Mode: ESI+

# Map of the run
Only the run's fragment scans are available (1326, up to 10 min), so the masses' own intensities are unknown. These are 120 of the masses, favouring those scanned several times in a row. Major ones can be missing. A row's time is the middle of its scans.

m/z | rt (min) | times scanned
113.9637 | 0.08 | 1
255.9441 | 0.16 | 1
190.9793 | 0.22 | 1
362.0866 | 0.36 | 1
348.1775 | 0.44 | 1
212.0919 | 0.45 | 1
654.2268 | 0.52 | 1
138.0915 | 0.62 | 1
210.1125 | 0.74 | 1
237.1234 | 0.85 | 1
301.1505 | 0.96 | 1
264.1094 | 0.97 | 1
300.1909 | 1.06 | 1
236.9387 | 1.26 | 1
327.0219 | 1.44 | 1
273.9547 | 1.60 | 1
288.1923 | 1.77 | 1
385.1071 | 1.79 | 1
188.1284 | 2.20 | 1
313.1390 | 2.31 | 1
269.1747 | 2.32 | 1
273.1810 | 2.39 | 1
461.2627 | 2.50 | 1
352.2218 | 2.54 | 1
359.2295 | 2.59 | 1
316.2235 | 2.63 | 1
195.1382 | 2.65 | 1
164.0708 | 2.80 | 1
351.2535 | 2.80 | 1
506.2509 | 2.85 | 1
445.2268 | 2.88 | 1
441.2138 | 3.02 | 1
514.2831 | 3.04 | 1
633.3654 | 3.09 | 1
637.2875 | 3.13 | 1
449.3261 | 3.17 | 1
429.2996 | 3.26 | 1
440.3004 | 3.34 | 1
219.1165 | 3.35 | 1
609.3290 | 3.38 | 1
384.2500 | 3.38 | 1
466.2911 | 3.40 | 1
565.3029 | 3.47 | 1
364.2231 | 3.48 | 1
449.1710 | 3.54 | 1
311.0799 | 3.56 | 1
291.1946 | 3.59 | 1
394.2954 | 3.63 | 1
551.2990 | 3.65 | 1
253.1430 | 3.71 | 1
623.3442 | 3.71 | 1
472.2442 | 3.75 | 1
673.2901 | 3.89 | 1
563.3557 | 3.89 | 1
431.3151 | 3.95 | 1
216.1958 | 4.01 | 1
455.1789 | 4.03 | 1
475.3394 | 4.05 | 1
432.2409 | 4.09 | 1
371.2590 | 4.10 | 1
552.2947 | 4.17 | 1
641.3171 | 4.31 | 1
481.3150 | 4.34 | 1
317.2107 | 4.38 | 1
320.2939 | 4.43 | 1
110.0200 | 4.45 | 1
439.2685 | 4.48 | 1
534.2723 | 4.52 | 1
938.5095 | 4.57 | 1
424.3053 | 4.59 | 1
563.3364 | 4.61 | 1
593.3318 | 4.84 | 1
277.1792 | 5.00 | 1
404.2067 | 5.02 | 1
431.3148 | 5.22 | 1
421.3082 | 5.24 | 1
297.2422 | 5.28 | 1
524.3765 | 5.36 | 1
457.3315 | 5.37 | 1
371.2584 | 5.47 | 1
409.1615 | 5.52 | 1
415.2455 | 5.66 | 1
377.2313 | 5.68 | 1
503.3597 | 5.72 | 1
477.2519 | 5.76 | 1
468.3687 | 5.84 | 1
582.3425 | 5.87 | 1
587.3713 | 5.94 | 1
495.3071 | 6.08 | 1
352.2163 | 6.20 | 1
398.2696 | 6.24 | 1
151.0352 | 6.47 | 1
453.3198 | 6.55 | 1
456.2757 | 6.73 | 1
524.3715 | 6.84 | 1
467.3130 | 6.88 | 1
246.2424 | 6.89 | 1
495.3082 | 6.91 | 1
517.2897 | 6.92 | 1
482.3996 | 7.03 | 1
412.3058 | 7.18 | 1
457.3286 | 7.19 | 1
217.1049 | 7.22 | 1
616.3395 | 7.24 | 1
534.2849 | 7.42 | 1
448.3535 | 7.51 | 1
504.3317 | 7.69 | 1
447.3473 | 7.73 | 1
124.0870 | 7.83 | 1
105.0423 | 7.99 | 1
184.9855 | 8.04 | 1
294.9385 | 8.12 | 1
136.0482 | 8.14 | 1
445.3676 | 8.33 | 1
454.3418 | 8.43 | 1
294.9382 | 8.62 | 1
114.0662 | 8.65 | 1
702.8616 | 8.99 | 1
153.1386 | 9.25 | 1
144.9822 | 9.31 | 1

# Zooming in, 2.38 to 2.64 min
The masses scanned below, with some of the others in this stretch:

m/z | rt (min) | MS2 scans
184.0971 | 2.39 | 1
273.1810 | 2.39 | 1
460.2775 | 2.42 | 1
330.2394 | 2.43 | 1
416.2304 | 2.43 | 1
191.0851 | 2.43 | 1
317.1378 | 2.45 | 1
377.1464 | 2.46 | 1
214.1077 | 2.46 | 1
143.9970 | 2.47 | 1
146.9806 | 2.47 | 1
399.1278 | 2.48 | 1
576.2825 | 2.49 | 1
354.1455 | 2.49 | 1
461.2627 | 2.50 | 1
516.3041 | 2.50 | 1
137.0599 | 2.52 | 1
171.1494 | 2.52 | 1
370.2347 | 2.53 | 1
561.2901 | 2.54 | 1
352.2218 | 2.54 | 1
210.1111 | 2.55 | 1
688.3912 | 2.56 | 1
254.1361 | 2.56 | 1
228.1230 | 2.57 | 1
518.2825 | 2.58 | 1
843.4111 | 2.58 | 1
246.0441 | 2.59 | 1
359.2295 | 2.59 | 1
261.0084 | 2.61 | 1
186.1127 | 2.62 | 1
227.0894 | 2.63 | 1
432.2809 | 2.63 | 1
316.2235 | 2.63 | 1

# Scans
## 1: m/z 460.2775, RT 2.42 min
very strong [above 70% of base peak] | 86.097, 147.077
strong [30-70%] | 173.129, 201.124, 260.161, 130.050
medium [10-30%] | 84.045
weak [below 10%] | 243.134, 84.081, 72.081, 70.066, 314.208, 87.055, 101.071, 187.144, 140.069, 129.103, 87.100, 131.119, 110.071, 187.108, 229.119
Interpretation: Likely formula C20H37N5O7 ([M+H]+, ion C20H38N5O7+). (p = 0.98).
Peak assignments:
- 70.066 C4H8N+
- 72.081 C4H10N+
- 84.045 C4H6NO+
- 84.081 C5H10N+
- 86.097 C5H12N+
- 87.055 C3H7N2O+
- 101.071 C4H9N2O+
- 129.103 C6H13N2O+
- 130.050 C5H8NO3+
- 147.077 C5H11N2O3+
- 173.129 C8H17N2O2+
- 187.144 C9H19N2O2+
- 201.124 C9H17N2O3+
- 243.134 C11H19N2O4+
- 260.161 C11H22N3O4+
- 314.208 C15H28N3O4+

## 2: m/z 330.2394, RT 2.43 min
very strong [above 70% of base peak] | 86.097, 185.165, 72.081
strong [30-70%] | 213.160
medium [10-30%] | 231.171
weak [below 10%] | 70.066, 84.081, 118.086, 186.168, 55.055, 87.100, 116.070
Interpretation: Likely formula C16H31N3O4 ([M+H]+, ion C16H32N3O4+). (p = 1.00). Likely class: Polypeptides.
Peak assignments:
- 70.066 C4H8N+
- 72.081 C4H10N+
- 84.081 C5H10N+
- 86.097 C5H12N+
- 118.086 C5H12NO2+
- 185.165 C10H21N2O+
- 213.160 C11H21N2O2+
- 231.171 C11H23N2O3+ (C5H9NO lost)
Possible structures for C16H31N3O4 [M+H]+ (probability):
- Leu-Val-Val, CC(C)CC(N)C(=O)NC(C(=O)NC(C(=O)O)C(C)C)C(C)C 11%
- Ile-Val-Val, CCC(C)C(N)C(=O)NC(C(=O)NC(C(=O)O)C(C)C)C(C)C 5%
- Val-Ile-Val, CCC(C)C(NC(=O)C(N)C(C)C)C(=O)NC(C(=O)O)C(C)C 5%
- Val-Leu-Val, CC(C)CC(NC(=O)C(N)C(C)C)C(=O)NC(C(=O)O)C(C)C 3%
- not listed 76%

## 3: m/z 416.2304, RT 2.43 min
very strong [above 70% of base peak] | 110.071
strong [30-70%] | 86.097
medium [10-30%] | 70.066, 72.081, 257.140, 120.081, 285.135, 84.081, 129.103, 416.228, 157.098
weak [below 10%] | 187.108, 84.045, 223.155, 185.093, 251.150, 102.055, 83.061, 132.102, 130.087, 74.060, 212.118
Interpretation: [M+H]+ of C21H29N5O4; a weak lead is CC(C)CC(NC(=O)C(N)Cc1cnc[nH]1)C(=O)NC(Cc1ccccc1)C(=O)O or something close to it. (p = 0.52).
Peak assignments:
- 70.066 C4H8N+
- 72.081 C4H10N+
- 83.061 C4H7N2+
- 84.045 C4H6NO+
- 84.081 C5H10N+
- 86.097 C5H12N+
- 102.055 C4H8NO2+
- 110.071 C5H8N3+
- 120.081 C8H10N+
- 129.103 C6H13N2O+
- 157.098 C7H13N2O2+
- 185.093 C8H13N2O3+
- 187.108 C8H15N2O3+
- 223.155 C11H19N4O+
- 251.150 C12H19N4O2+
- 257.140 C14H17N4O+
- 285.135 C15H17N4O2+
- 416.228 C21H30N5O4+ precursor

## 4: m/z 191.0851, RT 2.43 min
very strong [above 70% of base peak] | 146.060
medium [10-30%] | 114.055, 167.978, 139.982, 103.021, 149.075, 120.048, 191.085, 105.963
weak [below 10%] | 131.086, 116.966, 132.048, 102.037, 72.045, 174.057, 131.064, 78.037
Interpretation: Likely formula C7H14N2O2S ([M+H]+, ion C7H15N2O2S+). Much of the strong signal is not assigned to this ion.

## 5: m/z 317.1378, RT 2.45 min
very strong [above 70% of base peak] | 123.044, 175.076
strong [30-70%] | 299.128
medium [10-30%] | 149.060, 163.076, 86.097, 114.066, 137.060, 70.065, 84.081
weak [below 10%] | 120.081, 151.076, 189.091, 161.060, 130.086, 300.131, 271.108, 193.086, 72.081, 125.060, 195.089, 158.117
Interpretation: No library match. Tentative formulas, best first: C12H22N4O4P+, score 0.51. Top candidate: [M+H]+ of C12H21N4O4P. Under C12H22N4O4P+: fragments: 299.128 C12H20N4O3P+, 120.081 C8H10N+, 114.066 C4H8N3O+, 86.097 C5H12N+, 84.081 C5H10N+, 72.081 C4H10N+, 70.065 C4H8N+. Precursor loses H2O to 299.128.

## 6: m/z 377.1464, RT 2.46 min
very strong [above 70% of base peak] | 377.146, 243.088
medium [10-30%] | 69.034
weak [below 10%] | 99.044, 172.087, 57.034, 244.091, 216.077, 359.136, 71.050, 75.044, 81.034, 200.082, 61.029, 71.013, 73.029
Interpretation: [M+H]+ of Riboflavin (C17H20N4O6); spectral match. Cc1cc2nc3c(O)nc(=O)nc-3n(CC(O)C(O)C(O)CO)c2cc1C. Class: Pteridines and derivatives.
Peak assignments:
- 57.034 C3H5O+
- 61.029 C2H5O2+
- 69.034 C4H5O+
- 71.013 C3H3O2+
- 71.050 C4H7O+
- 73.029 C3H5O2+
- 75.044 C3H7O2+
- 81.034 C5H5O+
- 99.044 C5H7O2+
- 172.087 C10H10N3+
- 200.082 C11H10N3O+
- 216.077 C11H10N3O2+
- 359.136 C17H19N4O5+ (H2O lost)
- 377.146 C17H21N4O6+ precursor

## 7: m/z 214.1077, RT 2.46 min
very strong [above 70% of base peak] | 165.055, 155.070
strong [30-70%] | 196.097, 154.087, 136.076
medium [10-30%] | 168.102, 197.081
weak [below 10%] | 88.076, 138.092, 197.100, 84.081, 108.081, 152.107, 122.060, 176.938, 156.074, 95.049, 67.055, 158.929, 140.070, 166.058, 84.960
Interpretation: Likely formula C10H15NO4 ([M+H]+, ion C10H16NO4+). (p = 0.72).
Peak assignments:
- 84.081 C5H10N+
- 88.076 C4H10NO+
- 136.076 C8H10NO+ (C2H6O3 lost)
- 138.092 C8H12NO+ (C2H4O3 lost)
- 154.087 C8H12NO2+ (C2H4O2 lost)
- 155.070 C8H11O3+ (C2H5NO lost)
- 165.055 C9H9O3+
- 168.102 C9H14NO2+ (CH2O2 lost)
- 196.097 C10H14NO3+ (H2O lost)
- 197.081 C10H13O4+ (NH3 lost)

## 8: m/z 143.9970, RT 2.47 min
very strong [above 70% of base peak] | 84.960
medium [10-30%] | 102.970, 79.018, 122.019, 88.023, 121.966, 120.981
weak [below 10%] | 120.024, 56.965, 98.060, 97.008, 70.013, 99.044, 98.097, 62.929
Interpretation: Reads as inorganic or metal-containing ion. This scan alone may not settle the call. (p = 0.78)

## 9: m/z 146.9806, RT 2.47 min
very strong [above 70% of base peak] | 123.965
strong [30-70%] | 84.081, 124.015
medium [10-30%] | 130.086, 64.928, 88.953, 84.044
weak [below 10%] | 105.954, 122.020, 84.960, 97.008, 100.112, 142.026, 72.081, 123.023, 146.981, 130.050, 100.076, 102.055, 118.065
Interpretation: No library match. No formula scored well.

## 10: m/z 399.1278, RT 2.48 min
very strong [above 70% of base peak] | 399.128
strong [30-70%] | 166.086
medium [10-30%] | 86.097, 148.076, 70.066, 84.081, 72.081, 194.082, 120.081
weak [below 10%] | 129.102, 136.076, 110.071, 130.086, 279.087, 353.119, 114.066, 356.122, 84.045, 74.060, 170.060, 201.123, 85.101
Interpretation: Appears at about the same time as scan 6, and together they fit one molecule, C17H20N4O6, as [M+H]+ there and [M+Na]+ here. [M+Na]+ of C17H20N4O6, probably Riboflavin, Cc1cc2nc3c(=O)[nH]c(=O)nc-3n(CC(O)C(O)C(O)CO)c2cc1C. This scan alone may not settle the call. (p = 0.77).
Peak assignments:
- 70.066 C4H8N+
- 72.081 C4H10N+
- 74.060 C3H8NO+
- 84.045 C4H6NO+
- 84.081 C5H10N+
- 85.101 C6H13+
- 86.097 C5H12N+
- 110.071 C5H8N3+
- 114.066 C4H8N3O+
- 120.081 C8H10N+
- 129.102 C6H13N2O+
- 130.086 C6H12NO2+
- 136.076 C8H10NO+
- 148.076 C9H10NO+
- 166.086 C9H12NO2+
- 170.060 C11H8NO+
- 194.082 C10H12NO3+
- 201.123 C9H17N2O3+
- 356.122 C16H19N3NaO5+ (HNCO lost)
- 399.128 C17H20N4NaO6+ precursor
Possible structures for C17H20N4O6 [M+Na]+ (probability):
- Riboflavin, Cc1cc2nc3c(=O)[nH]c(=O)nc-3n(CC(O)C(O)C(O)CO)c2cc1C 77%
- not listed 23%

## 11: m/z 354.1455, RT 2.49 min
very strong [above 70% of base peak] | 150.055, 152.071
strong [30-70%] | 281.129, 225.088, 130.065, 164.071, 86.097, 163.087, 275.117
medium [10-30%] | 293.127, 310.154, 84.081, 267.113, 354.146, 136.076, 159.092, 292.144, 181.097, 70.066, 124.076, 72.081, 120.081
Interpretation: Tentatively Cc1ncc(CO)c(C2NC(C(=O)O)Cc3c2[nH]c2ccccc32)c1O (C19H19N3O4, [M+H]+). (p = 0.52).
Peak assignments:
- 70.066 C4H8N+
- 72.081 C4H10N+
- 84.081 C5H10N+
- 86.097 C5H12N+
- 120.081 C8H10N+
- 124.076 C7H10NO+
- 130.065 C9H8N+
- 136.076 C8H10NO+
- 150.055 C8H8NO2+
- 152.071 C8H10NO2+
- 159.092 C10H11N2+
- 163.087 C9H11N2O+
- 164.071 C9H10NO2+
- 181.097 C9H13N2O2+
- 225.088 C10H13N2O4+
- 267.113 C16H15N2O2+ (C3H5NO2 lost)
- 275.117 C18H15N2O+ (CH5NO3 lost)
- 281.129 C17H17N2O2+ (C2H3NO2 lost)
- 292.144 C18H18N3O+ (CH2O3 lost)
- 310.154 C18H20N3O2+ (CO2 lost)
- 354.146 C19H20N3O4+ precursor
Possible structures for C19H19N3O4 [M+H]+ (probability):
- Cc1ncc(CO)c(C2NC(C(=O)O)Cc3c2[nH]c2ccccc32)c1O 52%
- not listed 48%

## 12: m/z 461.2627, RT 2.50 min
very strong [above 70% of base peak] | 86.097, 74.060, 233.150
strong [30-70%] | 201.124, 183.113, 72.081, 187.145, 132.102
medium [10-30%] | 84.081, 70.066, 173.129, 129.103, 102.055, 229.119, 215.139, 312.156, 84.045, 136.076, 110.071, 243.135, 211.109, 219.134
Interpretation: Likely formula C20H36N4O8 ([M+H]+, ion C20H37N4O8+). (p = 0.99).
Peak assignments:
- 70.066 C4H8N+
- 72.081 C4H10N+
- 74.060 C3H8NO+
- 84.045 C4H6NO+
- 84.081 C5H10N+
- 86.097 C5H12N+
- 102.055 C4H8NO2+
- 110.071 C5H8N3+
- 129.103 C6H13N2O+
- 132.102 C6H14NO2+
- 136.076 C8H10NO+
- 173.129 C8H17N2O2+
- 183.113 C9H15N2O2+
- 187.145 C9H19N2O2+
- 201.124 C9H17N2O3+
- 211.109 C10H15N2O3+
- 215.139 C10H19N2O3+
- 219.134 C9H19N2O4+
- 229.119 C10H17N2O4+
- 233.150 C10H21N2O4+
- 243.135 C11H19N2O4+
- 312.156 C14H22N3O5+
Possible structures for C20H36N4O8 [M+H]+ (probability):
- CC(C)CC(NC(=O)C(NC(=O)C(NC(=O)C(N)CCC(=O)O)C(C)C)C(C)O)C(=O)O (in silico) 8%
- CCC(C)C(NC(=O)C(NC(=O)C(NC(=O)C(N)CCC(=O)O)C(C)C)C(C)O)C(=O)O (in silico) 3%
- not listed 89%

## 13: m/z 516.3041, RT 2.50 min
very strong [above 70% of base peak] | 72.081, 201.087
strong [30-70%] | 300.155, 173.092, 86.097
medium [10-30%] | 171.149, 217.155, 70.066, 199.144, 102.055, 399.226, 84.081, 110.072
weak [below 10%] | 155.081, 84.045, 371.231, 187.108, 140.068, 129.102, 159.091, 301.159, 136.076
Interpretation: Likely formula C23H41N5O8 ([M+H]+, ion C23H42N5O8+). (p = 0.99). Likely class: Carboxylic acids and derivatives.
Peak assignments:
- 70.066 C4H8N+
- 72.081 C4H10N+
- 84.045 C4H6NO+
- 84.081 C5H10N+
- 86.097 C5H12N+
- 102.055 C4H8NO2+
- 110.072 C5H8N3+
- 129.102 C6H13N2O+
- 155.081 C7H11N2O2+
- 171.149 C9H19N2O+
- 173.092 C7H13N2O3+
- 187.108 C8H15N2O3+
- 199.144 C10H19N2O2+
- 201.087 C8H13N2O4+
- 217.155 C10H21N2O3+
- 300.155 C13H22N3O5+

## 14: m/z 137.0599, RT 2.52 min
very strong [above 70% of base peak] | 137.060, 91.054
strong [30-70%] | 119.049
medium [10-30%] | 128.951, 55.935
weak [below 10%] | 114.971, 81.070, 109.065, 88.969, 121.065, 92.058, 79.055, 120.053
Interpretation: Formula C8H8O2, ion [M+H]+. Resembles Phenylacetic acid (O=C(O)Cc1ccccc1) but not peak for peak; possibly an isomer. The isomer Anisaldehyde (COc1ccc(C=O)cc1) fits about as well. Compound class: Benzenoids / Benzene and substituted derivatives.
Peak assignments:
- 81.070 C6H9+ (C2O2 lost)
- 91.054 C7H7+ (CH2O2 lost)
- 109.065 C7H9O+ (CO lost)
- 119.049 C8H7O+ (H2O lost)
- 137.060 C8H9O2+ precursor

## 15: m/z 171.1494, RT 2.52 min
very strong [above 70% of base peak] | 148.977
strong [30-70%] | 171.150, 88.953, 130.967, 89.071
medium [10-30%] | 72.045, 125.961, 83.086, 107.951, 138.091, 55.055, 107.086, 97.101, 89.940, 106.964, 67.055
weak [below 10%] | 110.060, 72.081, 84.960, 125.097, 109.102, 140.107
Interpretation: Likely formula C9H18N2O ([M+H]+, ion C9H19N2O+). Much of the strong signal is not assigned to this ion.

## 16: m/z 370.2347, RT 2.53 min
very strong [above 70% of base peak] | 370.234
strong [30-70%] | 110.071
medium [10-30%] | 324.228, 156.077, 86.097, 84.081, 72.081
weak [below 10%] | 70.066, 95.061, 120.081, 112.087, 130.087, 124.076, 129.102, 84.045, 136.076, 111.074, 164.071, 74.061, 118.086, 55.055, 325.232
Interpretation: Ion formula probably C18H32N3O5+. This scan alone may not settle the call. (p = 0.78).
Peak assignments:
- 70.066 C4H8N+
- 72.081 C4H10N+
- 84.045 C4H6NO+
- 84.081 C5H10N+
- 86.097 C5H12N+
- 95.061 C5H7N2+
- 110.071 C5H8N3+
- 112.087 C5H10N3+
- 120.081 C8H10N+
- 124.076 C7H10NO+
- 129.102 C6H13N2O+
- 130.087 C6H12NO2+
- 156.077 C6H10N3O2+
- 324.228 C17H30N3O3+ (CH2O2 lost)
- 370.234 C18H32N3O5+ precursor

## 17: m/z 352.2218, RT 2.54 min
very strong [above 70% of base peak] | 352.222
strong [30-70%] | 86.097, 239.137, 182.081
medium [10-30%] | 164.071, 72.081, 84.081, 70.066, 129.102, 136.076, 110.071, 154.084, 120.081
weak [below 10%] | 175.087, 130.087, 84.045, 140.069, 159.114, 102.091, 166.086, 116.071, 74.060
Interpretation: Likely formula C16H31N3O4 ([M+Na]+, ion C16H31N3NaO4+). (p = 0.71).
Peak assignments:
- 70.066 C4H8N+
- 72.081 C4H10N+
- 74.060 C3H8NO+
- 84.045 C4H6NO+
- 84.081 C5H10N+
- 86.097 C5H12N+
- 102.091 C5H12NO+
- 110.071 C5H8N3+
- 116.071 C5H10NO2+
- 120.081 C8H10N+
- 129.102 C6H13N2O+
- 130.087 C6H12NO2+
- 136.076 C8H10NO+
- 140.069 C5H11NNaO2+
- 154.084 C6H13NNaO2+
- 164.071 C9H10NO2+
- 166.086 C9H12NO2+
- 175.087 C10H11N2O+
- 182.081 C9H12NO3+
- 239.137 C10H20N2NaO3+
- 352.222 C16H31N3NaO4+ precursor
Possible structures for C16H31N3O4 [M+Na]+ (probability):
- Val-Val-Ile, CCC(C)C(NC(=O)C(NC(=O)C(N)C(C)C)C(C)C)C(=O)O 10%
- Val-Val-Leu, CC(C)CC(NC(=O)C(NC(=O)C(N)C(C)C)C(C)C)C(=O)O 3%
- not listed 87%

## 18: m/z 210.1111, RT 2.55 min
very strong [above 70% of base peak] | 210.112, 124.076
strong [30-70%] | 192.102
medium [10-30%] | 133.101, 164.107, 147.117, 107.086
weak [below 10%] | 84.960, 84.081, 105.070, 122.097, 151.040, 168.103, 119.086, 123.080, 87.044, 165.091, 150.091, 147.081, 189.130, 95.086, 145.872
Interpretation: Likely formula C11H15NO3 ([M+H]+, ion C11H16NO3+). (p = 0.79).
Peak assignments:
- 84.081 C5H10N+
- 87.044 C4H7O2+
- 95.086 C7H11+
- 105.070 C8H9+
- 107.086 C8H11+
- 119.086 C9H11+ (C2H5NO3 lost)
- 122.097 C8H12N+ (C3H4O3 lost)
- 123.080 C8H11O+ (C3H5NO2 lost)
- 124.076 C7H10NO+ (C4H6O2 lost)
- 133.101 C10H13+ (CH3NO3 lost)
- 147.081 C10H11O+ (CH5NO2 lost)
- 150.091 C9H12NO+ (C2H4O2 lost)
- 151.040 C8H7O3+ (C3H9N lost)
- 164.107 C10H14NO+ (CH2O2 lost)
- 165.091 C10H13O2+ (CH3NO lost)
- 168.103 C9H14NO2+ (C2H2O lost)
- 192.102 C11H14NO2+ (H2O lost)
- 210.112 C11H16NO3+ precursor

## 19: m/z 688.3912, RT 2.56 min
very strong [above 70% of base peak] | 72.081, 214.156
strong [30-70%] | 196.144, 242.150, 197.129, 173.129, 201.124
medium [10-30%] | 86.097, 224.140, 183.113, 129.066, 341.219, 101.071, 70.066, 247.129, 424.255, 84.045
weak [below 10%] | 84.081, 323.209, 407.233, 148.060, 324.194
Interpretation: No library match. No formula scored well. Low-mass fragments fit 129.066 C5H9N2O2+, 101.071 C4H9N2O+, 86.097 C5H12N+, 84.081 C5H10N+, 84.045 C4H6NO+, 72.081 C4H10N+, 70.066 C4H8N+. Commonly read as 86.097 (leucine or isoleucine immonium), though other structures fit.

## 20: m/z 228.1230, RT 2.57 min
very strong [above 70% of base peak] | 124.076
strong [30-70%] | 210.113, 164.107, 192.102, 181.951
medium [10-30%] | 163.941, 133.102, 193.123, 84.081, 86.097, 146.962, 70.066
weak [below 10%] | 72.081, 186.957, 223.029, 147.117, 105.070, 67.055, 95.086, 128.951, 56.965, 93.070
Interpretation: The ion is C11H18NO4+. (p = 0.99).
Peak assignments:
- 67.055 C5H7+
- 70.066 C4H8N+
- 72.081 C4H10N+
- 84.081 C5H10N+
- 86.097 C5H12N+
- 93.070 C7H9+
- 95.086 C7H11+
- 105.070 C8H9+
- 124.076 C7H10NO+
- 133.102 C10H13+ (CH5NO4 lost)
- 164.107 C10H14NO+ (CH2O2 + H2O lost)
- 192.102 C11H14NO2+ (2 H2O lost)
- 210.113 C11H16NO3+ (H2O lost)

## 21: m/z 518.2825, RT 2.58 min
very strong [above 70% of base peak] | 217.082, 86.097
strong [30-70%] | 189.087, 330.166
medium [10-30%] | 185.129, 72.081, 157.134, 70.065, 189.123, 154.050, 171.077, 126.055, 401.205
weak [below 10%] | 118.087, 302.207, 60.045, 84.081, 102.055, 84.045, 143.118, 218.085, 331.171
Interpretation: Likely formula C22H39N5O9 ([M+H]+, ion C22H40N5O9+). (p = 0.98). Likely class: Carboxylic acids and derivatives.
Peak assignments:
- 60.045 C2H6NO+
- 70.065 C4H8N+
- 72.081 C4H10N+
- 84.045 C4H6NO+
- 84.081 C5H10N+
- 86.097 C5H12N+
- 102.055 C4H8NO2+
- 118.087 C5H12NO2+
- 126.055 C6H8NO2+
- 143.118 C7H15N2O+
- 154.050 C7H8NO3+
- 157.134 C8H17N2O+
- 171.077 C7H11N2O3+
- 185.129 C9H17N2O2+
- 189.087 C7H13N2O4+
- 189.123 C8H17N2O3+
- 217.082 C8H13N2O5+
- 302.207 C14H28N3O4+
- 330.166 C14H24N3O6+

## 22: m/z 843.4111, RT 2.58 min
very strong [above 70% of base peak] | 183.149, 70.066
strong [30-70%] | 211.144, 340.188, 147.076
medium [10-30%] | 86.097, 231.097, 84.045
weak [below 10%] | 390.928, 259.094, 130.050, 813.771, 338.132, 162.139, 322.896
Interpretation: Likely formula C36H58N8O15 ([M+H]+, ion C36H59N8O15+). (p = 0.95).
Peak assignments:
- 70.066 C4H8N+
- 84.045 C4H6NO+
- 86.097 C5H12N+
- 130.050 C5H8NO3+
- 147.076 C5H11N2O3+
- 183.149 C10H19N2O+
- 211.144 C11H19N2O2+
- 231.097 C9H15N2O5+
- 338.132 C10H20N5O8+

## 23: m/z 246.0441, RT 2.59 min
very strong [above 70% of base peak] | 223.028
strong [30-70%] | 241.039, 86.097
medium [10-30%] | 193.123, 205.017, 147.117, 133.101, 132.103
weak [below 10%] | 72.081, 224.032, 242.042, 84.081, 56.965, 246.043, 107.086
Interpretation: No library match. No formula scored well. Low-mass fragments fit 72.081 C4H10N+.

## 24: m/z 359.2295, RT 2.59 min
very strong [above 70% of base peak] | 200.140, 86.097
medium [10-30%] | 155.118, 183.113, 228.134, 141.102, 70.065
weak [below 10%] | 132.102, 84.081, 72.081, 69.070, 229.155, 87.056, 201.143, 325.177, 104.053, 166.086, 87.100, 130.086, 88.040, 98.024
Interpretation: [M+H]+ of C16H30N4O5; a weak lead is Asn-Leu-Ile, CCC(C)C(NC(=O)C(CC(C)C)NC(=O)C(N)CC(N)=O)C(=O)O or something close to it. (p = 0.52). Likely class: Polypeptides.
Peak assignments:
- 69.070 C5H9+
- 70.065 C4H8N+
- 72.081 C4H10N+
- 84.081 C5H10N+
- 86.097 C5H12N+
- 87.056 C3H7N2O+
- 132.102 C6H14NO2+
- 141.102 C7H13N2O+
- 155.118 C8H15N2O+
- 183.113 C9H15N2O2+
- 200.140 C9H18N3O2+
- 228.134 C10H18N3O3+
- 229.155 C11H21N2O3+

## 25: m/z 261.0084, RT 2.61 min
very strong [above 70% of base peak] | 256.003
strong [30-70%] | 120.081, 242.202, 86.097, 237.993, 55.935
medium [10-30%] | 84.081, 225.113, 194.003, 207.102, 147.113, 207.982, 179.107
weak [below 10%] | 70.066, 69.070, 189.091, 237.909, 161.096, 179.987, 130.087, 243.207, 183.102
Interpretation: Likely iron adduct ion: FeC11H11NO3+. (p = 0.62)

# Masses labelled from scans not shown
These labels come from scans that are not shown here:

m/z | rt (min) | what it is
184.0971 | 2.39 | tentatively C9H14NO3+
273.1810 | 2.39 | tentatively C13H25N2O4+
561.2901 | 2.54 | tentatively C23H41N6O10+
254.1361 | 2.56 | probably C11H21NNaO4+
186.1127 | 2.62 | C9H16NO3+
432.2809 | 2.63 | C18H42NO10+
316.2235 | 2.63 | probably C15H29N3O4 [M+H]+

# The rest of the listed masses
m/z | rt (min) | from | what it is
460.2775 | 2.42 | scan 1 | probably C20H37N5O7 [M+H]+
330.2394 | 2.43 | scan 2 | probably C16H31N3O4 [M+H]+
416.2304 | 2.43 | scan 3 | tentatively CC(C)CC(NC(=O)C(N)Cc1cnc[nH]1)C(=O)NC(Cc1ccccc1)C(=O)O or an isomer, C21H29N5O4 [M+H]+
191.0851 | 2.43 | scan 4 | probably C7H14N2O2S [M+H]+ (the spectrum may be mixed)
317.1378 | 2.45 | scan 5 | not assigned
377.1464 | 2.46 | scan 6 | putatively Riboflavin, C17H20N4O6 [M+H]+
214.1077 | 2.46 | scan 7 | probably C10H15NO4 [M+H]+
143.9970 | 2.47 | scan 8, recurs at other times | probably an inorganic or metal-containing ion (perhaps background, or a peak's tail)
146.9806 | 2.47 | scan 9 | not assigned
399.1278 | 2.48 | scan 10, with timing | probably [M+Na]+ of the molecule that gives 377.1464 (putatively Riboflavin)
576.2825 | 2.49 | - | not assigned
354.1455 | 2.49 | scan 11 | tentatively Cc1ncc(CO)c(C2NC(C(=O)O)Cc3c2[nH]c2ccccc32)c1O, C19H19N3O4 [M+H]+
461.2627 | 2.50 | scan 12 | probably C20H36N4O8 [M+H]+
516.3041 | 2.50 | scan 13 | probably C23H41N5O8 [M+H]+
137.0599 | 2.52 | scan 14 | tentatively Phenylacetic acid or an isomer, C8H8O2 [M+H]+
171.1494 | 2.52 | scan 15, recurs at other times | probably C9H18N2O [M+H]+ (the spectrum may be mixed) (perhaps background, or a peak's tail)
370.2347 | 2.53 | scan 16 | tentatively C18H32N3O5+
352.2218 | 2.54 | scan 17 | probably C16H31N3O4 [M+Na]+
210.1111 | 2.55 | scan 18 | probably C11H15NO3 [M+H]+
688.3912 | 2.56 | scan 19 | not assigned
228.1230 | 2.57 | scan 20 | C11H18NO4+
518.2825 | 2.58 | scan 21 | probably C22H39N5O9 [M+H]+
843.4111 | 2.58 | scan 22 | probably C36H58N8O15 [M+H]+
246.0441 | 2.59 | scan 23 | not assigned
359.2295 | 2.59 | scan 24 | tentatively Asn-Leu-Ile or an isomer, C16H30N4O5 [M+H]+
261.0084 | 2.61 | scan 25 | probably an iron adduct ion
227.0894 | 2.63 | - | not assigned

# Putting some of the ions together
- At 2.46 min, 2 masses probably come from one molecule, putatively Riboflavin (C17H20N4O6): 377.1464 [M+H]+ and 399.1278 [M+Na]+.